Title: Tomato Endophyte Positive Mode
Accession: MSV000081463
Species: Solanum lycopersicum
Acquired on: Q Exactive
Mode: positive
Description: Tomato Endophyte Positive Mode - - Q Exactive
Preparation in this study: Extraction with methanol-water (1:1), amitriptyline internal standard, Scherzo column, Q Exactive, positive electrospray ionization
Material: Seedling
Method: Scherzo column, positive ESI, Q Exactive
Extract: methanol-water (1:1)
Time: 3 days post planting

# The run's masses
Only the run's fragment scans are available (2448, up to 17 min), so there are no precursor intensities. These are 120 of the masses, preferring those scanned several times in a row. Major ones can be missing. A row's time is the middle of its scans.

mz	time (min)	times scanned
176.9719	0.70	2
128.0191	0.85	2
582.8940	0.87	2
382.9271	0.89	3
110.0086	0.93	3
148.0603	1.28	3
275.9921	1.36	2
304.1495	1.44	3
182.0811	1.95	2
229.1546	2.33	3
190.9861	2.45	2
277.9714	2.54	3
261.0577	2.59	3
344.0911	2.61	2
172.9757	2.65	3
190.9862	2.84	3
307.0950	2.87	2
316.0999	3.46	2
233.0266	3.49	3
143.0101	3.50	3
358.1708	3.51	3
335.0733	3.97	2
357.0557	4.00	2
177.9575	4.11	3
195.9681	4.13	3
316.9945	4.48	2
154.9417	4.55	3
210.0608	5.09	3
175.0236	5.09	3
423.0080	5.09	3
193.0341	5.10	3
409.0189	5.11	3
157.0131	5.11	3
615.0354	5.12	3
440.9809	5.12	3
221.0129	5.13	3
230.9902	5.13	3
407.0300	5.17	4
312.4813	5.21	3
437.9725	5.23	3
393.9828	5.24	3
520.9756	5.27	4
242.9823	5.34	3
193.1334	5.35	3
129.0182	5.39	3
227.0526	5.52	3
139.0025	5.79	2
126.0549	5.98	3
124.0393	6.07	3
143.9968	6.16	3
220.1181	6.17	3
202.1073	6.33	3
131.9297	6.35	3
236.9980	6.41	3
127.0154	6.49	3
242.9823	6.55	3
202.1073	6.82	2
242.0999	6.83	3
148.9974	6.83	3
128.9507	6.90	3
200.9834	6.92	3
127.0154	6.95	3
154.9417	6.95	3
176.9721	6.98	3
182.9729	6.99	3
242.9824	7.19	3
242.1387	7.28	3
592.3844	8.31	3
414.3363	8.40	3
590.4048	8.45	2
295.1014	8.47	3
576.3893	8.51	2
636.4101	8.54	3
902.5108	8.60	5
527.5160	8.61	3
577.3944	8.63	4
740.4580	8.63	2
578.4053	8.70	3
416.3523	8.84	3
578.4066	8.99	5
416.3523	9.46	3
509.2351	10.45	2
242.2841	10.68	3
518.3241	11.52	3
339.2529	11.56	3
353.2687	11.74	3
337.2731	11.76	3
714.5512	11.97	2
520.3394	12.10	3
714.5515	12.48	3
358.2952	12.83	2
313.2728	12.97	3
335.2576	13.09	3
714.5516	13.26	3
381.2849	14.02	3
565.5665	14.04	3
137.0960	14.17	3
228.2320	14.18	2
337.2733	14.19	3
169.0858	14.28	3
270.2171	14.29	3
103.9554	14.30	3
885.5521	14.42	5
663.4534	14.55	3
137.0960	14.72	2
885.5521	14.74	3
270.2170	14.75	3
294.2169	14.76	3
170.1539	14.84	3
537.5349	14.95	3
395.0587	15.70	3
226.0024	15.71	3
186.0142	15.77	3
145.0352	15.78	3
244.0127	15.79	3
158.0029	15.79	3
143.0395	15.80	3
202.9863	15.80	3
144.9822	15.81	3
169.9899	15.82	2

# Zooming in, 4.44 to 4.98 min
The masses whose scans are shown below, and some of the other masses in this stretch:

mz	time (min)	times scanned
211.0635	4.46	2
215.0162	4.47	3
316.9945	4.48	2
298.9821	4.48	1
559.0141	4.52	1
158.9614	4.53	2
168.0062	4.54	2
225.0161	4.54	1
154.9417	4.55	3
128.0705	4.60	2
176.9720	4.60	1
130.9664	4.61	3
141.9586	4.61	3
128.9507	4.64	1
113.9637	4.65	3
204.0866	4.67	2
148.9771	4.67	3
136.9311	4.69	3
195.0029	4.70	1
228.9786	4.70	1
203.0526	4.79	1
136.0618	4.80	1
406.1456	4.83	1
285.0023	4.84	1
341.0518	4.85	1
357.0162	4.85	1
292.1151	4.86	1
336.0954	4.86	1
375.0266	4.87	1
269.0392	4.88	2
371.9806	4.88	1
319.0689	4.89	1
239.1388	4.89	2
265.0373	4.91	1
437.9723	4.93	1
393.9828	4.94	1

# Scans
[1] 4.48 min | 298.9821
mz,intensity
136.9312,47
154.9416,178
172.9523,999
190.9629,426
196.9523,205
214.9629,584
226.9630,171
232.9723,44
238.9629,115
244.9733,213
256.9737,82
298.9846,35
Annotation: Likely inorganic or metal-containing ion.

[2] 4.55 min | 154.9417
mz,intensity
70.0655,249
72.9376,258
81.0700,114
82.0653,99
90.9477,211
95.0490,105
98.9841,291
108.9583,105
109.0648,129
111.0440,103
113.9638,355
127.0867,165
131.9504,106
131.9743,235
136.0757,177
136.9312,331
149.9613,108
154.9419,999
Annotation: Neutral losses: H2O to 136.9312.

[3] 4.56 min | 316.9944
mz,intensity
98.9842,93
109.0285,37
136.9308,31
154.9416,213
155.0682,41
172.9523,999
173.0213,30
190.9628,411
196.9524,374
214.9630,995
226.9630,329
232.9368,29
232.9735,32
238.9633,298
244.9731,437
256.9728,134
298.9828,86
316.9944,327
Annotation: Likely inorganic or metal-containing ion.

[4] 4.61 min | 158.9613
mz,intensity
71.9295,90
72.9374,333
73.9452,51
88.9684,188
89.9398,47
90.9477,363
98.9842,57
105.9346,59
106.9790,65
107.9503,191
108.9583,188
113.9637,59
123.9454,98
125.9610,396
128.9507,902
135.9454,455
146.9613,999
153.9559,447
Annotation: Likely salt cluster ion.

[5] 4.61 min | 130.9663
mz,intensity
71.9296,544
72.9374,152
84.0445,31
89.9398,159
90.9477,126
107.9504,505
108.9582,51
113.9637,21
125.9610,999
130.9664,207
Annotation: Likely inorganic or metal-containing ion.

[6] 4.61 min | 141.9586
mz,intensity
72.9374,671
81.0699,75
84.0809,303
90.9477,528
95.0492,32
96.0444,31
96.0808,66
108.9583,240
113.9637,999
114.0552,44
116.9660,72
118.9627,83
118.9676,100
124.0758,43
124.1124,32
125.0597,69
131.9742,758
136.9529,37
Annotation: Likely inorganic or metal-containing ion.

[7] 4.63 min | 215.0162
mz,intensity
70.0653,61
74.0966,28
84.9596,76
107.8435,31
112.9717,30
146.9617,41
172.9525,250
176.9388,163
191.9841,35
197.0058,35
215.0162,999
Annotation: Likely inorganic or metal-containing ion.

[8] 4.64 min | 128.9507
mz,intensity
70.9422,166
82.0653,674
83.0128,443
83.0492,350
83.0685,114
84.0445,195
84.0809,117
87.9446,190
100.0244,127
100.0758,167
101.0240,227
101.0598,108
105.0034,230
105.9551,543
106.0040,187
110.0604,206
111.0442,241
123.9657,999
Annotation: No confident match or formula.

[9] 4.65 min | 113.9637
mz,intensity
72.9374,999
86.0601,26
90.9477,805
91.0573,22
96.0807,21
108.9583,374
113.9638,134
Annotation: Likely iron adduct ion: FeC2H4NO+.

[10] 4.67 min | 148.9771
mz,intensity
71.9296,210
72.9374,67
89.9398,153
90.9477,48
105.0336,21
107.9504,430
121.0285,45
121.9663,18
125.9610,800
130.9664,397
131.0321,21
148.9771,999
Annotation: Likely iron adduct ion: FeC2H7NO3+.

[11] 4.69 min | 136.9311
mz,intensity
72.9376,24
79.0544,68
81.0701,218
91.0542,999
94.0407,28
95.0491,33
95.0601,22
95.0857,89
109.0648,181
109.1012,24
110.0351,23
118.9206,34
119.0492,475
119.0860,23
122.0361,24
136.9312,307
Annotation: Unknown.

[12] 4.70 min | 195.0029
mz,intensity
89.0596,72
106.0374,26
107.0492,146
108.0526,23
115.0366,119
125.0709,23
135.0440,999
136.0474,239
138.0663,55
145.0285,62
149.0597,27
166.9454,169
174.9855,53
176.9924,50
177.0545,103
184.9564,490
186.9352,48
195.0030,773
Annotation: Likely calcium adduct ion: CaC7H9NOS+.

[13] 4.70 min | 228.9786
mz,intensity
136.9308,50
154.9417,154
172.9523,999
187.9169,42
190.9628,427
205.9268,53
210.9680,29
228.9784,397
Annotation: Likely inorganic or metal-containing ion.

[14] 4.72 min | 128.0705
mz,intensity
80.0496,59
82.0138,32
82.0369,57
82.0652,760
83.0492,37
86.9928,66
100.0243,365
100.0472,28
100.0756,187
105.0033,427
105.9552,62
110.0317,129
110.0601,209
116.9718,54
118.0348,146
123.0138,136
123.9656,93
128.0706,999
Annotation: Composition C6H10NO2+; not identified further.

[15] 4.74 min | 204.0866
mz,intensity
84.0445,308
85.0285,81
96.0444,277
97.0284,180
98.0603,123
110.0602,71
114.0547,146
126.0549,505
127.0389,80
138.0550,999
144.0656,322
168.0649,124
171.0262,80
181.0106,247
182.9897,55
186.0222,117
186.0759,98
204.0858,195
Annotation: [M+H-H2O]+ of C8H15NO6; probably N-acetylglucosamine, CC(=O)NC1C(O)OC(CO)C(O)C1O or a near isomer. Likely class: Organooxygen compounds.
Peak assignments: 204.0858 C8H14NO5+ precursor; 186.0759 C8H12NO4+ loss of H2O; 168.0649 C8H10NO3+ loss of 2 H2O; 144.0656 C6H10NO3+ loss of C2H4O2; 138.0550 C7H8NO2+; 127.0389 C6H7O3+ loss of C2H7NO2; 126.0549 C6H8NO2+ loss of C2H6O3; 114.0547 C5H8NO2+ loss of C3H6O3; 110.0602 C6H8NO+ loss of C2H6O4; 98.0603 C5H8NO+; 97.0284 C5H5O2+; 96.0444 C5H6NO+; 85.0285 C4H5O2+; 84.0445 C4H6NO+
Ranked candidates for C8H15NO6 [M+H-H2O]+: N-acetylglucosamine, CC(=O)NC1C(O)OC(CO)C(O)C1O: 0.44; N-Acetyl-D-Mannosamine, CC(=O)NC(C=O)C(O)C(O)C(O)CO: 0.05; other: 0.51

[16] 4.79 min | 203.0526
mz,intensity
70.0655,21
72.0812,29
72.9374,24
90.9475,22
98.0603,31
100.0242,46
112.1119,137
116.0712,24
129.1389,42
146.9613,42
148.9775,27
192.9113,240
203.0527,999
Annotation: Best ion formula, uncertain: C6H12NaO6+. This scan alone may not settle the call.

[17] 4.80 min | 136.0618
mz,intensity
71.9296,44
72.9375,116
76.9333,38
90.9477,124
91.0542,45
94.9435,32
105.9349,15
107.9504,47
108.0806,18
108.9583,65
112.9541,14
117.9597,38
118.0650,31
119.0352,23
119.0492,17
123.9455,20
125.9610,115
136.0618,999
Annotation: Best ion formula, uncertain: C5H6N5+.

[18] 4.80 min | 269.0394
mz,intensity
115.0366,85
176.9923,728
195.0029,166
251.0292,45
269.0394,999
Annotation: Tentatively glycero-3-phospho-(1'-glycerol), O=P(O)(OCC(O)CO)OCC(O)CO (C6H15O8P, [M+Na]+).
Peak assignments: 269.0394 C6H15NaO8P+ precursor; 251.0292 C6H13NaO7P+ loss of H2O; 195.0029 C3H9NaO6P+ loss of C3H6O2; 176.9923 C3H7NaO5P+ loss of C3H8O3; 115.0366 C3H8NaO3+
Ranked candidates for C6H15O8P [M+Na]+: glycero-3-phospho-(1'-glycerol), O=P(O)(OCC(O)CO)OCC(O)CO: 0.51; bis(1,3-dihydroxypropan-2-yl) hydrogen phosphate, O=P(O)(OC(CO)CO)OC(CO)CO: 0.07; O=P(O)(OCC(O)CO)OC(CO)CO: 0.04; other: 0.38

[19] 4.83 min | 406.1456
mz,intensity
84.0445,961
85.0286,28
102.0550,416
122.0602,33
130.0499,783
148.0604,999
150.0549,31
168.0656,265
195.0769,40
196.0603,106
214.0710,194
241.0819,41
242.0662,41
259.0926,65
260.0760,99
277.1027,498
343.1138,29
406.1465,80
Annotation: Tentatively H-gamma-Glu-gamma-Glu-Glu-OH, NC(CCC(=O)NC(CCC(=O)NC(CCC(=O)O)C(=O)O)C(=O)O)C(=O)O (C15H23N3O10, [M+H]+).
Peak assignments: 406.1465 C15H24N3O10+ precursor; 277.1027 C10H17N2O7+; 260.0760 C10H14NO7+; 259.0926 C10H15N2O6+; 242.0662 C10H12NO6+; 241.0819 C10H13N2O5+; 214.0710 C9H12NO5+; 196.0603 C9H10NO4+; 195.0769 C9H11N2O3+; 168.0656 C8H10NO3+; 148.0604 C5H10NO4+; 130.0499 C5H8NO3+; 102.0550 C4H8NO2+; 84.0445 C4H6NO+
Ranked candidates for C15H23N3O10 [M+H]+: H-gamma-Glu-gamma-Glu-Glu-OH, NC(CCC(=O)NC(CCC(=O)NC(CCC(=O)O)C(=O)O)C(=O)O)C(=O)O: 0.56; H-Glu-Glu-Glu-OH, NC(CCC(=O)O)C(=O)NC(CCC(=O)O)C(=O)NC(CCC(=O)O)C(=O)O: 0.06; NC(CCC(=O)NC(CCC(=O)O)C(=O)NC(CCC(=O)O)C(=O)O)C(=O)O: 0.05; NC(CCC(=O)O)C(=O)NC(CCC(=O)NC(CCC(=O)O)C(=O)O)C(=O)O: 0.03; other: 0.30

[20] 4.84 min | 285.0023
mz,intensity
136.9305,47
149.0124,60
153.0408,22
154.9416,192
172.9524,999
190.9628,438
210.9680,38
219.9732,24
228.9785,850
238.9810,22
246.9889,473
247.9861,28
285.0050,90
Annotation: Likely inorganic or metal-containing ion.

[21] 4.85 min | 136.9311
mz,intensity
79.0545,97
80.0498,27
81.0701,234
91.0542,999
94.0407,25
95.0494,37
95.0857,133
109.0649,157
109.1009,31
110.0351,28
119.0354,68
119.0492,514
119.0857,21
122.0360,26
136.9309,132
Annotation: No annotation.

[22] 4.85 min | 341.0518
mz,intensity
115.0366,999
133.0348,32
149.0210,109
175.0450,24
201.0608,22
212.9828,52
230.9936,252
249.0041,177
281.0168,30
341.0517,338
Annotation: [M+Na]+ of C9H18O10S; probably O=S(=O)(O)CC1OC(OCC(O)CO)C(O)C(O)C1O or a near isomer. Likely class: Glycerolipids.
Peak assignments: 341.0517 C9H18NaO10S+ precursor; 249.0041 C6H10NaO7S+ loss of C3H8O3; 115.0366 C3H8NaO3+

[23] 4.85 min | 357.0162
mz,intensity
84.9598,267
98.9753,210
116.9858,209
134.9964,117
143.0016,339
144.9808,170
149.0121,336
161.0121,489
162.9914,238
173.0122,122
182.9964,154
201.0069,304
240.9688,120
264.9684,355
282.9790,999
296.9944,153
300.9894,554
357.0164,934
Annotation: Neutral losses: C2H4O2 to 296.9944. Tentative formulas, best first: C12H15NaO7PS+ 0.10.

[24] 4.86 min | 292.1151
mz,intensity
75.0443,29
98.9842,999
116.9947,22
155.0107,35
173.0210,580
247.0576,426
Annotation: Neutral losses: C2H7N to 247.0576. Tentative formulas, best first: C8H23NO8P+ 0.55; C13H19NNaO5+ 0.16. Assuming C8H23NO8P+: peaks explained: 247.0576 C6H16O8P+, 173.0210 C3H10O6P+, 98.9842 H4O4P+.

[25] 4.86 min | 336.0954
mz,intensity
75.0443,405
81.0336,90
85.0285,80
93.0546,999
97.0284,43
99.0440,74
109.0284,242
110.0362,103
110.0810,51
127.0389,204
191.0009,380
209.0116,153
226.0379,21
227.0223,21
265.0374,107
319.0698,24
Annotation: Elutes with scan 22, and together they fit one molecule, C9H18O10S, as [M+Na]+ there and [M+NH4]+ here. [M+NH4]+ of C9H18O10S; a weak lead is O=S(=O)(O)CC1OC(OCC(O)CO)C(O)C(O)C1O or something close to it. Likely class: Glycerolipids.
Peak assignments: 265.0374 C9H13O7S+; 209.0116 C6H9O6S+; 191.0009 C6H7O5S+; 127.0389 C6H7O3+; 110.0362 C6H6O2+•; 109.0284 C6H5O2+; 99.0440 C5H7O2+; 97.0284 C5H5O2+; 93.0546 C3H9O3+; 85.0285 C4H5O2+; 81.0336 C5H5O+; 75.0443 C3H7O2+

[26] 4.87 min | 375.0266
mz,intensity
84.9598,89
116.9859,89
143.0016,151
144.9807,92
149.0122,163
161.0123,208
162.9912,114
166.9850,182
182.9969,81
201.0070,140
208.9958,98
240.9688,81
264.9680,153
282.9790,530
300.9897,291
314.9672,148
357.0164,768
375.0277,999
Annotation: Likely metal adduct ion.

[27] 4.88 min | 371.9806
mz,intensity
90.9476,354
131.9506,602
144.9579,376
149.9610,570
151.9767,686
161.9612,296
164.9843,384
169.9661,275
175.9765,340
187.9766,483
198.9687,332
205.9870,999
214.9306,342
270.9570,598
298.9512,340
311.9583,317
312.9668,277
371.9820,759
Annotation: Likely inorganic or metal-containing ion.

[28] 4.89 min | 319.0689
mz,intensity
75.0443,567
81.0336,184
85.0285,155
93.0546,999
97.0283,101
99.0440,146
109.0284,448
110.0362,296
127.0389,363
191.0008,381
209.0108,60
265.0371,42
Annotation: Comes out with scan 22, and the two masses fit one molecule, C9H18O10S, as [M+Na]+ there and [M+H]+ here. [M+H]+ of C9H18O10S; a weak lead is O=S(=O)(O)CC1OC(OCC(O)CO)C(O)C(O)C1O or something close to it. Likely class: Glycerolipids.
Peak assignments: 265.0371 C9H13O7S+ loss of 3 H2O; 209.0108 C6H9O6S+; 191.0008 C6H7O5S+; 127.0389 C6H7O3+; 110.0362 C6H6O2+•; 109.0284 C6H5O2+; 99.0440 C5H7O2+; 97.0283 C5H5O2+; 93.0546 C3H9O3+; 85.0285 C4H5O2+; 81.0336 C5H5O+; 75.0443 C3H7O2+

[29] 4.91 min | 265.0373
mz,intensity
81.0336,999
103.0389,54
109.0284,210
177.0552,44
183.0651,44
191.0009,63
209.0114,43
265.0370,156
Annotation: Best ion formula, uncertain: C9H13O7S+.
Peak assignments: 265.0370 C9H13O7S+ precursor; 209.0114 C6H9O6S+ loss of C3H4O; 191.0009 C6H7O5S+ loss of C3H6O2; 183.0651 C9H11O4+ loss of H2O3S; 109.0284 C6H5O2+; 103.0389 C4H7O3+; 81.0336 C5H5O+

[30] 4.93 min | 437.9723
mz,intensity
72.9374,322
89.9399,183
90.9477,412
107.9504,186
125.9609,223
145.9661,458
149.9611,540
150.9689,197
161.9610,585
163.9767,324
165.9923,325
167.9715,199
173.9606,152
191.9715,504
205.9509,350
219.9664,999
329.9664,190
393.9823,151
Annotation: Likely inorganic or metal-containing ion.

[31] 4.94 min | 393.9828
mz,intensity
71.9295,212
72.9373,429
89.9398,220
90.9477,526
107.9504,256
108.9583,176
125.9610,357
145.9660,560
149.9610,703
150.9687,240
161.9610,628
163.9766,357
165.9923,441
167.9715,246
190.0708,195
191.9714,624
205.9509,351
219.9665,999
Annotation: Likely inorganic or metal-containing ion.

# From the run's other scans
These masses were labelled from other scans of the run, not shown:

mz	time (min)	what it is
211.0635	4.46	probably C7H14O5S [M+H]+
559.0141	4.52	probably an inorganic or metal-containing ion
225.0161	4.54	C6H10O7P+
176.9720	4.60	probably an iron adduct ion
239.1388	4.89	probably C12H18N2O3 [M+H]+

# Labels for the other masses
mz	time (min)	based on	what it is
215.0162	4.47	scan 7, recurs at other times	probably an inorganic or metal-containing ion (perhaps background, or a peak's tail)
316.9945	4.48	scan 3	probably an inorganic or metal-containing ion
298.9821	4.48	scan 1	probably an inorganic or metal-containing ion
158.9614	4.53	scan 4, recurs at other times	probably a salt cluster ion (perhaps background, or a peak's tail)
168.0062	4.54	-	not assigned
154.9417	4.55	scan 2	not assigned
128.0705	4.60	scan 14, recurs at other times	probably C6H10NO2+ (perhaps background, or a peak's tail)
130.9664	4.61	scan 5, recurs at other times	probably an inorganic or metal-containing ion (perhaps background, or a peak's tail)
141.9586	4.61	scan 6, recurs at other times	probably an inorganic or metal-containing ion (perhaps background, or a peak's tail)
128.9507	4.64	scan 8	not assigned
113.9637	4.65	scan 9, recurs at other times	probably an iron adduct ion (perhaps background, or a peak's tail)
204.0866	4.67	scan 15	likely N-acetylglucosamine or an isomer, C8H15NO6 [M+H-H2O]+
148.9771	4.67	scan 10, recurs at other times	probably an iron adduct ion (perhaps background, or a peak's tail)
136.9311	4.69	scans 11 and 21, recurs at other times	not assigned (perhaps background, or a peak's tail)
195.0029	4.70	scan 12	probably a calcium adduct ion
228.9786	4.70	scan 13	probably an inorganic or metal-containing ion
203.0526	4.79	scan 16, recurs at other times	tentatively C6H12NaO6+ (perhaps background, or a peak's tail)
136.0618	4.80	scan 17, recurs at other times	tentatively C5H6N5+ (perhaps background, or a peak's tail)
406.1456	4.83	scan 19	tentatively H-gamma-Glu-gamma-Glu-Glu-OH, C15H23N3O10 [M+H]+
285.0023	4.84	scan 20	probably an inorganic or metal-containing ion
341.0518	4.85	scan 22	likely O=S(=O)(O)CC1OC(OCC(O)CO)C(O)C(O)C1O or an isomer, C9H18O10S [M+Na]+
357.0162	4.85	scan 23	not assigned
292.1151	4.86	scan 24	not assigned
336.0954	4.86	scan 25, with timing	probably [M+NH4]+ of the molecule that gives 341.0518 (likely O=S(=O)(O)CC1OC(OCC(O)CO)C(O)C(O)C1O or an isomer)
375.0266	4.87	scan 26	probably a metal adduct ion
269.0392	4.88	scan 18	tentatively glycero-3-phospho-(1'-glycerol), C6H15O8P [M+Na]+
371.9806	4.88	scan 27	probably an inorganic or metal-containing ion
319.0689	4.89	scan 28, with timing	probably [M+H]+ of the molecule that gives 341.0518 (likely O=S(=O)(O)CC1OC(OCC(O)CO)C(O)C(O)C1O or an isomer)
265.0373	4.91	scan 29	tentatively C9H13O7S+
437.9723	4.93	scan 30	probably an inorganic or metal-containing ion
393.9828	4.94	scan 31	probably an inorganic or metal-containing ion

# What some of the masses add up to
- At 4.85 min, 3 masses probably come from one molecule, likely O=S(=O)(O)CC1OC(OCC(O)CO)C(O)C(O)C1O or an isomer (C9H18O10S): 341.0518 [M+Na]+, 319.0689 [M+H]+ and 336.0954 [M+NH4]+.